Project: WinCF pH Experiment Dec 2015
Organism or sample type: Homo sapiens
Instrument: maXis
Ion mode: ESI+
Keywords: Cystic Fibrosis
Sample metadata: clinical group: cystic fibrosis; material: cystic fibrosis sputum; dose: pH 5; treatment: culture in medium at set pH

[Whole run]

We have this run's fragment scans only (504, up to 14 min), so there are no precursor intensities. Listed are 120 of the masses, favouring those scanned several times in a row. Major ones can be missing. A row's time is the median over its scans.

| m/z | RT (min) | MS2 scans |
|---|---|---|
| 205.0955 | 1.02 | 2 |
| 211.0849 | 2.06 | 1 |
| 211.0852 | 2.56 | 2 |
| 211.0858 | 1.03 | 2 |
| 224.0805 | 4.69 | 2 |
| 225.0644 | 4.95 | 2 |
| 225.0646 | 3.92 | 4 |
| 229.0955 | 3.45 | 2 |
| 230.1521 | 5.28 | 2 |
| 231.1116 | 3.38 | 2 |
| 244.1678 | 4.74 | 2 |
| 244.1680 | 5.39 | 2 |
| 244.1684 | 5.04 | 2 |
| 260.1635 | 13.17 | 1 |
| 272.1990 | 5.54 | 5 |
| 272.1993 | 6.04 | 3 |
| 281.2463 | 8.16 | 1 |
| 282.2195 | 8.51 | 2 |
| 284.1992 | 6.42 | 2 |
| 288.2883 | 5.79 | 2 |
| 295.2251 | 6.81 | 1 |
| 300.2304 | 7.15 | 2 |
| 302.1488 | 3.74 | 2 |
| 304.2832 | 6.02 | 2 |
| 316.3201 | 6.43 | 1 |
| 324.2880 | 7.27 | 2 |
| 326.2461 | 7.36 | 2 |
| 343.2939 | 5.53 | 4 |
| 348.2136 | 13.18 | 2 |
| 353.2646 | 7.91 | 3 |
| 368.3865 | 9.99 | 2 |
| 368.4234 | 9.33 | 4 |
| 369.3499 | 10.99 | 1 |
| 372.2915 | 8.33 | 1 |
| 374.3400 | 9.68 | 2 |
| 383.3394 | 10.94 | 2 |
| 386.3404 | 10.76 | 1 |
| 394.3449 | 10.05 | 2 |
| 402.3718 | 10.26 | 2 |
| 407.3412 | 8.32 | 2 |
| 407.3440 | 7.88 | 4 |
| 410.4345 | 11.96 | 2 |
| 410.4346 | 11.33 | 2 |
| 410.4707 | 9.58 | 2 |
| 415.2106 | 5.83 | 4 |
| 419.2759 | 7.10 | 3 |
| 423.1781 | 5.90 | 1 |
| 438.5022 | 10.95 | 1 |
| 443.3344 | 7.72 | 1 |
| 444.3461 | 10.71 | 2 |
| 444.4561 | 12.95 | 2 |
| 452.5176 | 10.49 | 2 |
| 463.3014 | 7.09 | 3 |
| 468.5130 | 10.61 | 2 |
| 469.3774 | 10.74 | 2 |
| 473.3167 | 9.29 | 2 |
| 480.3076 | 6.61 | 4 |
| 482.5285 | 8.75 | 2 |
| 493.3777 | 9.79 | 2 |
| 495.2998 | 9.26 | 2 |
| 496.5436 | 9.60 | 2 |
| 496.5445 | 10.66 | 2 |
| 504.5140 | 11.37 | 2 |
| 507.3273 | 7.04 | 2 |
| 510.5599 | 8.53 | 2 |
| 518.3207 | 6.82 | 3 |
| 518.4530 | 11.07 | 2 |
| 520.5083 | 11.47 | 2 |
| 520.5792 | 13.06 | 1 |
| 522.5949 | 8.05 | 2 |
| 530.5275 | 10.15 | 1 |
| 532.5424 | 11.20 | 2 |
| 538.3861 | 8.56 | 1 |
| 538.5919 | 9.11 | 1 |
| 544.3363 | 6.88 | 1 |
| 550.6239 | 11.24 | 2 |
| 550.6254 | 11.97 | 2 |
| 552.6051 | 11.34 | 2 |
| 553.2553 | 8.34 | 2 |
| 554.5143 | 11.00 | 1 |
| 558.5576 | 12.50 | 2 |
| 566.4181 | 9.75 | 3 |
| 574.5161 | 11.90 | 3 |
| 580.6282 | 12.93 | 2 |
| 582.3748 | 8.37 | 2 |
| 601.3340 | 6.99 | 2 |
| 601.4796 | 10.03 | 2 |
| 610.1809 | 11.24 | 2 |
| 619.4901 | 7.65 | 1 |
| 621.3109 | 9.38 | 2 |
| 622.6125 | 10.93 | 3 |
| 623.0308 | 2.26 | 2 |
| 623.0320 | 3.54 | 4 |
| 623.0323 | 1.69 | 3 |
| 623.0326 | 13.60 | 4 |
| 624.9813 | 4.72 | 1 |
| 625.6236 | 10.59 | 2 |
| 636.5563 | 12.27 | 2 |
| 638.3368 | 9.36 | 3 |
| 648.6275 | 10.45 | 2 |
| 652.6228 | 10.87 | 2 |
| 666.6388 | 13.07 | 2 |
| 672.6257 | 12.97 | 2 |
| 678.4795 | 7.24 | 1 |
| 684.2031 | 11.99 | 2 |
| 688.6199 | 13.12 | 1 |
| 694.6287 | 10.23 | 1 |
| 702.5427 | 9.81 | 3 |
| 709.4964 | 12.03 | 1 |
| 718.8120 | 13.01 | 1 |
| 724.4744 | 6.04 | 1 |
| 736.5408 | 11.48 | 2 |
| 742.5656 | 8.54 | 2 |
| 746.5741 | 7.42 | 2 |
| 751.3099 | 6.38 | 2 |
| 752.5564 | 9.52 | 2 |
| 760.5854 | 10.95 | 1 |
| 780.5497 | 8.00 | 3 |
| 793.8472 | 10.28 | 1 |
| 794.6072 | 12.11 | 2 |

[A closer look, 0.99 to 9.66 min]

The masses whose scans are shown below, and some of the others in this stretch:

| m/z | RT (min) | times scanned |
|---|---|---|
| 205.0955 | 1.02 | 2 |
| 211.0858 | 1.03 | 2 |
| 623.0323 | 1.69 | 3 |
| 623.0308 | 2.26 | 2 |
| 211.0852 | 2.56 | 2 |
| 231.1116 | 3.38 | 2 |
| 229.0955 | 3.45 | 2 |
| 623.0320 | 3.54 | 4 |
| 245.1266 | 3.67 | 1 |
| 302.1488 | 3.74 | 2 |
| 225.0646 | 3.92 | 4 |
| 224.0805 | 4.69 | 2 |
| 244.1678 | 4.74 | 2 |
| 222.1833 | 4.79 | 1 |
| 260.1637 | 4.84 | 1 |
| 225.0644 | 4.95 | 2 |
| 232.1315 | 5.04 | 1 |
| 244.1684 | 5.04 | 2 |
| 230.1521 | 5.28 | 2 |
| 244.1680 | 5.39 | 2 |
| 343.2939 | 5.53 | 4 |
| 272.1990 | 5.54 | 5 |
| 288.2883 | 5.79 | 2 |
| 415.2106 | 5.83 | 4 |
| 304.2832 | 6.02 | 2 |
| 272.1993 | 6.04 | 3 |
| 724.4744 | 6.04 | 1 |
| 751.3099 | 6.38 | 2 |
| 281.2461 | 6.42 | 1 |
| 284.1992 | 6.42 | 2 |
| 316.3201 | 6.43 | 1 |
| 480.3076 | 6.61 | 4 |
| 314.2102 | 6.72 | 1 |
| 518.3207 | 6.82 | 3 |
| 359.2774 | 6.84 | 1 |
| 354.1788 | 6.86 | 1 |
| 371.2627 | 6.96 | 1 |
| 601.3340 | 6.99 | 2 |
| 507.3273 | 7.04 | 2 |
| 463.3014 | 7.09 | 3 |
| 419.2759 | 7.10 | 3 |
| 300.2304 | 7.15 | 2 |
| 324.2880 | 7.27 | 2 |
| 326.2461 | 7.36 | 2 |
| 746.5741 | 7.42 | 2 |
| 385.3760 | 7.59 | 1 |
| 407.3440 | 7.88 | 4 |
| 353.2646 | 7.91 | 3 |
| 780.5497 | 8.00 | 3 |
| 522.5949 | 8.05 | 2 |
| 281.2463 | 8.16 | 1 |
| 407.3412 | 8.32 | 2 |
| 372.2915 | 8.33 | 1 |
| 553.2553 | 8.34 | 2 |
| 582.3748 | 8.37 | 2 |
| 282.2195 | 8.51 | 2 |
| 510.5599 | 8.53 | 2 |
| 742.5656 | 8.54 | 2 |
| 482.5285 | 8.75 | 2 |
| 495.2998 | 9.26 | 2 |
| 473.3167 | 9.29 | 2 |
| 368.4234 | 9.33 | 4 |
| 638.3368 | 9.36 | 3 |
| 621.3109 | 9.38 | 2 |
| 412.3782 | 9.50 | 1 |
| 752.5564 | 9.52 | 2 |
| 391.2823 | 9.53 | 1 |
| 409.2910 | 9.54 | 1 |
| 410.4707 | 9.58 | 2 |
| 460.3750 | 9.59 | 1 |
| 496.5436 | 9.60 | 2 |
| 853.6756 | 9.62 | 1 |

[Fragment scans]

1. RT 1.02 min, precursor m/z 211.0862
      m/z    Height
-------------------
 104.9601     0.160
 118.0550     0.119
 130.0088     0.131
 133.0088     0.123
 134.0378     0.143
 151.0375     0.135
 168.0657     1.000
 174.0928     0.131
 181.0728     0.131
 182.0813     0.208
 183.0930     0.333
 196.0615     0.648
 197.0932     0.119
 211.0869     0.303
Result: Likely formula C13H10N2O ([M+H]+, ion C13H11N2O+). Much of the strong signal is not assigned to this ion.

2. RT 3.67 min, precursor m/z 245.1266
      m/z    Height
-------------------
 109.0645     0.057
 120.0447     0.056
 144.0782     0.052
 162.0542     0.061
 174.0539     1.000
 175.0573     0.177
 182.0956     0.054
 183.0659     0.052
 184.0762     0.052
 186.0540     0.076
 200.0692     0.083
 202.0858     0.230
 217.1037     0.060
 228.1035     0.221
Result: Likely formula C14H16N2O2 ([M+H]+, ion C14H17N2O2+). (p = 0.81).
Peaks: 202.0858 C12H12NO2+; 200.0692 C12H10NO2+; 186.0540 C11H8NO2+; 182.0956 C13H12N+; 174.0539 C10H8NO2+; 162.0542 C9H8NO2+; 120.0447 C7H6NO+; 109.0645 C7H9O+

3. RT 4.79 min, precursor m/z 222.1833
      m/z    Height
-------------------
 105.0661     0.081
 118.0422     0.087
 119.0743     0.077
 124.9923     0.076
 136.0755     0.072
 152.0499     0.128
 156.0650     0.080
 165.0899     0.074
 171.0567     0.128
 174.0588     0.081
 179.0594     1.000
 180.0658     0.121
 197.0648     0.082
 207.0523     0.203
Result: Tentative composition C14H24NO+. Much of the strong signal is not assigned to this ion.

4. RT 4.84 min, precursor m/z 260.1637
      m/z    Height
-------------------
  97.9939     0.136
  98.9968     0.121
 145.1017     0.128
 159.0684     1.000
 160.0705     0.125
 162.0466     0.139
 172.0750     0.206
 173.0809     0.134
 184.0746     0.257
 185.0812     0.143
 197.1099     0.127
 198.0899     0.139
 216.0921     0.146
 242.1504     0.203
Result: Likely formula C16H21NO2 ([M+H]+, ion C16H22NO2+). Much of the strong signal is not assigned to this ion.

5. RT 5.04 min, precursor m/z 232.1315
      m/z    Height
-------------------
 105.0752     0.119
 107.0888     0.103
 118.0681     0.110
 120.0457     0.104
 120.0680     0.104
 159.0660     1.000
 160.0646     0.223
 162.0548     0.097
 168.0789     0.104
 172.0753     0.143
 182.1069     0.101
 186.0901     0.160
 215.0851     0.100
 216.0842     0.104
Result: Tentative composition C14H18NO2+. A better scan would help confirm this. Much of the strong signal is not assigned to this ion.

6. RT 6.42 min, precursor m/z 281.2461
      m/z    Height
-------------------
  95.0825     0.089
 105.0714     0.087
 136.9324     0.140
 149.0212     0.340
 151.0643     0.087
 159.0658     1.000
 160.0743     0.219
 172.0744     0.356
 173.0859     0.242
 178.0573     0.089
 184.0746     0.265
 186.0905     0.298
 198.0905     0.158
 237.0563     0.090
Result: Tentative composition C18H33O2+. The call may need more than this one scan. Much of the strong signal is not assigned to this ion.

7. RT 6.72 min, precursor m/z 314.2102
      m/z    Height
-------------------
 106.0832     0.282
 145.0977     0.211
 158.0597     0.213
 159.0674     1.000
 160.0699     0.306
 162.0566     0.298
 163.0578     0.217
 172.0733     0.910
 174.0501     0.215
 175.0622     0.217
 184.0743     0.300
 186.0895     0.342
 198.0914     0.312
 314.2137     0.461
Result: Likely formula C20H27NO2 ([M+H]+, ion C20H28NO2+). Much of the strong signal is not assigned to this ion.

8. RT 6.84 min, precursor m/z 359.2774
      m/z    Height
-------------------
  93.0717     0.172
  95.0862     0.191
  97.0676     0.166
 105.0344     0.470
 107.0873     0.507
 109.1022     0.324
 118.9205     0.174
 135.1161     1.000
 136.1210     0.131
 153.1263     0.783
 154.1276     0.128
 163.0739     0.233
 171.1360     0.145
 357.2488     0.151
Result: Tentative composition C20H39O5+.

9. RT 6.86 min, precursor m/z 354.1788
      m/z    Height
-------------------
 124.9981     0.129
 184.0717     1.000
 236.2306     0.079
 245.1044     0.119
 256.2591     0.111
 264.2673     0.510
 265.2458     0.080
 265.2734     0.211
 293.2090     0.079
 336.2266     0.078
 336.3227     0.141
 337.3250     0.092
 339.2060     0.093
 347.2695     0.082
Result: Unassigned.

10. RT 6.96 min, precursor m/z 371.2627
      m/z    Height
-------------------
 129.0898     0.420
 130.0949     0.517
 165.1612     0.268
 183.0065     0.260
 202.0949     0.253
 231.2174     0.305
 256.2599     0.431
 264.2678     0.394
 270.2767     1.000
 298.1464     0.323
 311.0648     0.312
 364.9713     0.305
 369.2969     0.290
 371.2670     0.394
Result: Unknown.

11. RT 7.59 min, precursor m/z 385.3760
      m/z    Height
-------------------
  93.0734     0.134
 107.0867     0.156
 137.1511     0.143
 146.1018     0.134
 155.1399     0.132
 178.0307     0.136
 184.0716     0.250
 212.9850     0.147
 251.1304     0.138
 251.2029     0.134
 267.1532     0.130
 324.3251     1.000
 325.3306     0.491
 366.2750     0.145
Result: Tentative composition C23H49N2O2+. Much of the strong signal is not assigned to this ion.

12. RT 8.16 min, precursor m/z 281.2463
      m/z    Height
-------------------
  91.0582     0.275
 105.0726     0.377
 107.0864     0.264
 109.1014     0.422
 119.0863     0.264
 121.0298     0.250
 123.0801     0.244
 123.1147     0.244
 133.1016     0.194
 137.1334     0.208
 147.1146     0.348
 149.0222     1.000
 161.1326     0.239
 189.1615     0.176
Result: Tentative composition C18H33O2+. A better scan would help confirm this. Much of the strong signal is not assigned to this ion.

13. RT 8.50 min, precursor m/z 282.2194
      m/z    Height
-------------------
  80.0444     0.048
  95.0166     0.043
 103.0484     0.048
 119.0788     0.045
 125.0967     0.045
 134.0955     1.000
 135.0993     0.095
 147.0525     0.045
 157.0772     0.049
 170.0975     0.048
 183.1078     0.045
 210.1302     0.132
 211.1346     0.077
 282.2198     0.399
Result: [M+H]+ of C20H27N; probably DBDPA, CC(C)(C)c1ccc(Nc2ccc(C(C)(C)C)cc2)cc1 or a near isomer. (p = 0.75). Likely class: Benzene and substituted derivatives.
Peaks: 282.2198 C20H28N+ (precursor); 134.0955 C9H12N+
Candidates for C20H27N [M+H]+, with the chance of each: DBDPA, CC(C)(C)c1ccc(Nc2ccc(C(C)(C)C)cc2)cc1: 43%; N-phenyl-4-(2,4,4-trimethylpentan-2-yl)aniline, CC(C)(C)CC(C)(C)c1ccc(Nc2ccccc2)cc1: 21%; not listed: 36%

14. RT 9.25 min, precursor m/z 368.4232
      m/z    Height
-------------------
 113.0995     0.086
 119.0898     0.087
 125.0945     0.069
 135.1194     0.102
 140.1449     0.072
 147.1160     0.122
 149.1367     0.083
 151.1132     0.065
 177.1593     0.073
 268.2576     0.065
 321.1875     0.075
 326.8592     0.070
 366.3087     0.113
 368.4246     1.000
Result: Tentative composition C25H54N+.

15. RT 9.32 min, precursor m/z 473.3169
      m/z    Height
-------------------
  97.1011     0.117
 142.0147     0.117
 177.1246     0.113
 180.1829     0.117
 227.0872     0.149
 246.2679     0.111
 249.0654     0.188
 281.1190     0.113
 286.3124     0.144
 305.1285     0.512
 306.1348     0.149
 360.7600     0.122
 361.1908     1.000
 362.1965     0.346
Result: Tentative composition C29H46O3P+. A better scan would help confirm this.

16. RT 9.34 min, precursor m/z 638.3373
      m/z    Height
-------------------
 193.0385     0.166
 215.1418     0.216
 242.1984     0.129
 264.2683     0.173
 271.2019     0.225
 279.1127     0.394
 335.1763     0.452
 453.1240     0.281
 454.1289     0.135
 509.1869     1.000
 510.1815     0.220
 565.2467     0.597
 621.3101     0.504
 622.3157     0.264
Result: Tentative composition C33H54NO7P2+. (p = 0.58).
Peaks: 622.3157 C33H52O7P2+•; 621.3101 C33H51O7P2+; 565.2467 C29H43O7P2+; 510.1815 C24H34NO7P2+; 509.1869 C25H35O7P2+; 453.1240 C21H27O7P2+; 264.2683 C18H34N+; 215.1418 C15H19O+; 193.0385 C3H15O5P2+

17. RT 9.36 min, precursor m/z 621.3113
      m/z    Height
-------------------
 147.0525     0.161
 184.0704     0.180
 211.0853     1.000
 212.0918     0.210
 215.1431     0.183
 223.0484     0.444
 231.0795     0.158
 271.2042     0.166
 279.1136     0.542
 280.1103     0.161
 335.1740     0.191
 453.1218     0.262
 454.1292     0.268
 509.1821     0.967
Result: Likely formula C33H50O7P2 ([M+H]+, ion C33H51O7P2+). A better scan would help confirm this. (p = 0.87).
Peaks: 509.1821 C25H35O7P2+; 454.1292 C21H28O7P2+•; 453.1218 C21H27O7P2+; 280.1103 C18H16O3+•; 279.1136 C15H20O3P+; 271.2042 C19H27O+; 231.0795 C17H11O+; 223.0484 C4H17O6P2+; 215.1431 C15H19O+
Candidates for C33H50O7P2 [M+H]+, with the chance of each: CC(C)(C)c1ccc(OP2OCC3(CO2)COP(=O)(Oc2ccc(C(C)(C)C)cc2C(C)(C)C)OC3)c(C(C)(C)C)c1: 36%; not listed: 64%

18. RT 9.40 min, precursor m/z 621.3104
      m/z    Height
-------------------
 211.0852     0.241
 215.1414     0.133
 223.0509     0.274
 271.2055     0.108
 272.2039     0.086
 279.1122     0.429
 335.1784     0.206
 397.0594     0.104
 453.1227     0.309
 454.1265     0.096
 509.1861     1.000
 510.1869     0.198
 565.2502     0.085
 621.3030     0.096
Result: Likely formula C33H50O7P2 ([M+H]+, ion C33H51O7P2+). (p = 0.96).
Peaks: 621.3030 C33H51O7P2+ (precursor); 509.1861 C25H35O7P2+; 453.1227 C21H27O7P2+; 397.0594 C17H19O7P2+; 335.1784 C26H23+; 271.2055 C19H27O+; 223.0509 C11H12O3P+; 215.1414 C15H19O+
Candidates for C33H50O7P2 [M+H]+, with the chance of each: CC(C)(C)c1ccc(OP2OCC3(CO2)COP(=O)(Oc2ccc(C(C)(C)C)cc2C(C)(C)C)OC3)c(C(C)(C)C)c1: 45%; not listed: 55%

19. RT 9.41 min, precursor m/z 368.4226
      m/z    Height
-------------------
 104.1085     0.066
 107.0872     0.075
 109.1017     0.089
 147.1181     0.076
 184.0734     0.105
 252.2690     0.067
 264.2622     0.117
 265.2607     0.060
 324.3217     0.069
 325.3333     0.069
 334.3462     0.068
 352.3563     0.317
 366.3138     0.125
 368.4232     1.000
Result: By mass alone: 109.1017 C8H13+.

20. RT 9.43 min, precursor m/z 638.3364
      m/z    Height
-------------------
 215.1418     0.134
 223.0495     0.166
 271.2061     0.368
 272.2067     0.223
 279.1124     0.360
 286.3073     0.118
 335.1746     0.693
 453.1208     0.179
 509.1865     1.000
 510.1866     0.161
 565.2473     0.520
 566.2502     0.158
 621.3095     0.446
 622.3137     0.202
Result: Appears at about the same time as scan 17, and the two masses fit one molecule, C33H50O7P2, as [M+H]+ there and [M+NH4]+ here. So this ion is probably C33H54NO7P2+.
Peaks: 621.3095 C33H51O7P2+; 565.2473 C29H43O7P2+; 509.1865 C25H35O7P2+; 453.1208 C21H27O7P2+; 286.3073 C18H40NO+; 271.2061 C19H27O+; 215.1418 C15H19O+
Candidates for C33H50O7P2 [M+NH4]+, with the chance of each: CC(C)(C)c1ccc(OP2OCC3(CO2)COP(=O)(Oc2ccc(C(C)(C)C)cc2C(C)(C)C)OC3)c(C(C)(C)C)c1: 12%; not listed: 88%

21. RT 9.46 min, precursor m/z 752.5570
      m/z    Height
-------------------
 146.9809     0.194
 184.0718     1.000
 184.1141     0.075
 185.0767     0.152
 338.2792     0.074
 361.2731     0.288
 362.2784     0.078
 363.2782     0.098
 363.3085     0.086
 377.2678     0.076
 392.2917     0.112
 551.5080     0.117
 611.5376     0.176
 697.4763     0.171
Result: Tentative composition C43H79NO7P+. (p = 0.85). Likely class: Glycerophospholipids.
Peaks: 611.5376 C41H71O3+; 551.5080 C38H65NO+•; 377.2678 C23H37O4+; 361.2731 C23H37O3+; 338.2792 C17H41NO3P+

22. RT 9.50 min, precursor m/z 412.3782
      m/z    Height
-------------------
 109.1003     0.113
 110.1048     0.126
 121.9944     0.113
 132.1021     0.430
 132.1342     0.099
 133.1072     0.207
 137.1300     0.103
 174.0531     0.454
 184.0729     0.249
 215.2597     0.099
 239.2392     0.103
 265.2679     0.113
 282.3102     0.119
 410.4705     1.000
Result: By mass alone: 132.1021 C6H14NO2+, 109.1003 C8H13+.

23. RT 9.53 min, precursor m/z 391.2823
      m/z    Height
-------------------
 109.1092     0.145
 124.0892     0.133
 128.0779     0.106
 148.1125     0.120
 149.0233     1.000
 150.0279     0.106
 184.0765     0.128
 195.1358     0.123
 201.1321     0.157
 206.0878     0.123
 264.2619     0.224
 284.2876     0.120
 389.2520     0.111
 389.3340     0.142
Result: Likely formula C24H38O4 ([M+H]+, ion C24H39O4+). Much of the strong signal is not assigned to this ion.

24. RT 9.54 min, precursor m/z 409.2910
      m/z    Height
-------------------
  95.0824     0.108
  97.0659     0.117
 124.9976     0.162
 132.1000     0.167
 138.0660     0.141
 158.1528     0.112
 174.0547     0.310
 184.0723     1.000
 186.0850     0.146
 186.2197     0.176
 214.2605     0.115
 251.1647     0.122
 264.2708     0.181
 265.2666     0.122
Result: Unknown.

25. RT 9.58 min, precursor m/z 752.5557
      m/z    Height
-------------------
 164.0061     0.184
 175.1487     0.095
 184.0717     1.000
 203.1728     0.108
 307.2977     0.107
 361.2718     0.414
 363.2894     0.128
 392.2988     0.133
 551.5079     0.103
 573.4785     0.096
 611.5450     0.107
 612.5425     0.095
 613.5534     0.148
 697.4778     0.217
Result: Tentative composition C43H79NO7P+.
Peaks: 613.5534 C41H73O3+; 612.5425 C37H75NO3P+; 551.5079 C38H65NO+•; 363.2894 C23H39O3+; 361.2718 C23H37O3+; 307.2977 C21H39O+; 175.1487 C13H19+

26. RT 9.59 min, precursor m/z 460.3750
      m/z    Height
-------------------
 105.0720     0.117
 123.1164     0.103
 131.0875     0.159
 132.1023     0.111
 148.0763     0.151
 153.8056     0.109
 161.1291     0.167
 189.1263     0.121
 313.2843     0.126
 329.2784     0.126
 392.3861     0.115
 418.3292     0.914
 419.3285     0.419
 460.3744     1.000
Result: Tentative composition C29H50NO3+. A better scan would help confirm this.

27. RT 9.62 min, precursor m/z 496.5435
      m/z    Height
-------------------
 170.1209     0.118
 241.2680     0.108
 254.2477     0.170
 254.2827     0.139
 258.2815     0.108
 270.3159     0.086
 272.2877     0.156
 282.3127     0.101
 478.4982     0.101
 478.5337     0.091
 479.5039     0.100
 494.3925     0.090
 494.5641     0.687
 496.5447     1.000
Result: Neutral losses: H2O to 478.5337.

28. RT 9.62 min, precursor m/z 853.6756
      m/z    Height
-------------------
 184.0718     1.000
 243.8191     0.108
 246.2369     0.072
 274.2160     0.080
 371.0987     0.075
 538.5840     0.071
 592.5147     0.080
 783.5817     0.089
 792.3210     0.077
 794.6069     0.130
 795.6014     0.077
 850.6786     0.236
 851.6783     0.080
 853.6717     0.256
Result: Tentative composition C49H94N2O7P+.
Peaks: 853.6717 C49H94N2O7P+ (precursor); 795.6014 C45H84N2O7P+; 794.6069 C46H85NO7P+; 274.2160 C18H28NO+

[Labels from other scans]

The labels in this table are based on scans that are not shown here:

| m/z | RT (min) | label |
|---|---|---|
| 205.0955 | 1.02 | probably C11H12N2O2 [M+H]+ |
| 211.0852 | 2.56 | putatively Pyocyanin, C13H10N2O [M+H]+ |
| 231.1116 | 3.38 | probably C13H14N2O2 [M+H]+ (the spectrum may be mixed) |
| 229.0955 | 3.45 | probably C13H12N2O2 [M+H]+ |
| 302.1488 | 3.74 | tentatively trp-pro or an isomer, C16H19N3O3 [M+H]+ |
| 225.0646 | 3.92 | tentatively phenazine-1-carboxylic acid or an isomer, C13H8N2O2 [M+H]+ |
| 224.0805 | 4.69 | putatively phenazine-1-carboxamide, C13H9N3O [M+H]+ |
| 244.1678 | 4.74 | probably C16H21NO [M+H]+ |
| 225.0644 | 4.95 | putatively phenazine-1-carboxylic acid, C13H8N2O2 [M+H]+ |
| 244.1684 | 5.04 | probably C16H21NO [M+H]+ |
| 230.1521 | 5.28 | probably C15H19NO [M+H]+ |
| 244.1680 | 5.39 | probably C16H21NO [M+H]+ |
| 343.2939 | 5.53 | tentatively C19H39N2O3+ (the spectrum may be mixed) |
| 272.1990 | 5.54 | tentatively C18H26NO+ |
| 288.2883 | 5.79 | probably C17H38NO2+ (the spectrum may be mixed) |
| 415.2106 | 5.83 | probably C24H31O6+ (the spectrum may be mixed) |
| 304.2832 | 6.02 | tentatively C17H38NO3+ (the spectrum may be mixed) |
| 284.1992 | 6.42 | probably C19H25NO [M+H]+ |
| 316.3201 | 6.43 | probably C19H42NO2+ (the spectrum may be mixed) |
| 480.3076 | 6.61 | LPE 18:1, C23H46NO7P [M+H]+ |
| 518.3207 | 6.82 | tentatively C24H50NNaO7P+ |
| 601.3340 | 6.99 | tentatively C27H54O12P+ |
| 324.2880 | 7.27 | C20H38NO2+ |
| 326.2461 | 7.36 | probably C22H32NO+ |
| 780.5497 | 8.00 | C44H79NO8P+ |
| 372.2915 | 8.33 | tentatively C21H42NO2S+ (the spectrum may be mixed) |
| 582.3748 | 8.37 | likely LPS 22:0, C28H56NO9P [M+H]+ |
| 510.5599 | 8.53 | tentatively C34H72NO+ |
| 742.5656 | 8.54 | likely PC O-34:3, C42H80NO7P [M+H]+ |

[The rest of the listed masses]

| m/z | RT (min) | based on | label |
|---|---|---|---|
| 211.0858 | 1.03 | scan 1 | probably C13H10N2O [M+H]+ (the spectrum may be mixed) |
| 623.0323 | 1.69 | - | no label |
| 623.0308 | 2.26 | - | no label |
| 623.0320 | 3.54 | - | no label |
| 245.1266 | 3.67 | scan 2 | probably C14H16N2O2 [M+H]+ |
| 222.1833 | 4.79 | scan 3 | tentatively C14H24NO+ (the spectrum may be mixed) |
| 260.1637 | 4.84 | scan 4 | probably C16H21NO2 [M+H]+ (the spectrum may be mixed) |
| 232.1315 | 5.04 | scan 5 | tentatively C14H18NO2+ (the spectrum may be mixed) |
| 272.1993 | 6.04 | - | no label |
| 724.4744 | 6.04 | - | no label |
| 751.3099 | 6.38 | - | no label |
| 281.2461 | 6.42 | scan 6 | tentatively C18H33O2+ (the spectrum may be mixed) |
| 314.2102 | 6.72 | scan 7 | probably C20H27NO2 [M+H]+ (the spectrum may be mixed) |
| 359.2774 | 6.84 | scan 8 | tentatively C20H39O5+ |
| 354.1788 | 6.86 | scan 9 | no label |
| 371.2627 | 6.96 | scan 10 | no label |
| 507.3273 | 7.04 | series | likely an ethoxylated polymer, in a series with steps of C2H4O |
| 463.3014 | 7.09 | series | likely an ethoxylated polymer, in a series with steps of C2H4O |
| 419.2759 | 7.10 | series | likely an ethoxylated polymer, in a series with steps of C2H4O |
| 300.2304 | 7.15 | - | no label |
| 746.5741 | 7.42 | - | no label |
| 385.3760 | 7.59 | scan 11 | tentatively C23H49N2O2+ (the spectrum may be mixed) |
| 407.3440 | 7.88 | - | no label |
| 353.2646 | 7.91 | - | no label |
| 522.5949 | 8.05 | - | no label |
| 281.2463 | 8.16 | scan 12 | tentatively C18H33O2+ (the spectrum may be mixed) |
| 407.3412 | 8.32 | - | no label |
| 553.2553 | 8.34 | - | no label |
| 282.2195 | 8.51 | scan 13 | likely DBDPA or an isomer, C20H27N [M+H]+, usually a lab contaminant |
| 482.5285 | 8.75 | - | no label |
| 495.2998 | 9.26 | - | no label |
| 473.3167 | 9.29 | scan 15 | tentatively C29H46O3P+ |
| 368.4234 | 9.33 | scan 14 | tentatively C25H54N+ |
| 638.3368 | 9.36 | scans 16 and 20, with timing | probably [M+NH4]+ of the molecule that gives 621.3109 (C33H50O7P2) |
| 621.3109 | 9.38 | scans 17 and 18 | probably C33H50O7P2 [M+H]+ |
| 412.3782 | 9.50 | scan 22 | no label |
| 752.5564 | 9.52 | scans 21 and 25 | tentatively C43H79NO7P+ |
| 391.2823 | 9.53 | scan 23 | probably C24H38O4 [M+H]+ (the spectrum may be mixed) |
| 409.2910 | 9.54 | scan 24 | no label |
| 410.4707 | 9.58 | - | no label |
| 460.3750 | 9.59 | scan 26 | tentatively C29H50NO3+ |
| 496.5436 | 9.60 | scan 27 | no label |
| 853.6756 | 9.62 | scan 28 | tentatively C49H94N2O7P+ |

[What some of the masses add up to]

- At 9.38 min, 2 masses probably come from one molecule, C33H50O7P2: 621.3109 [M+H]+ and 638.3368 [M+NH4]+.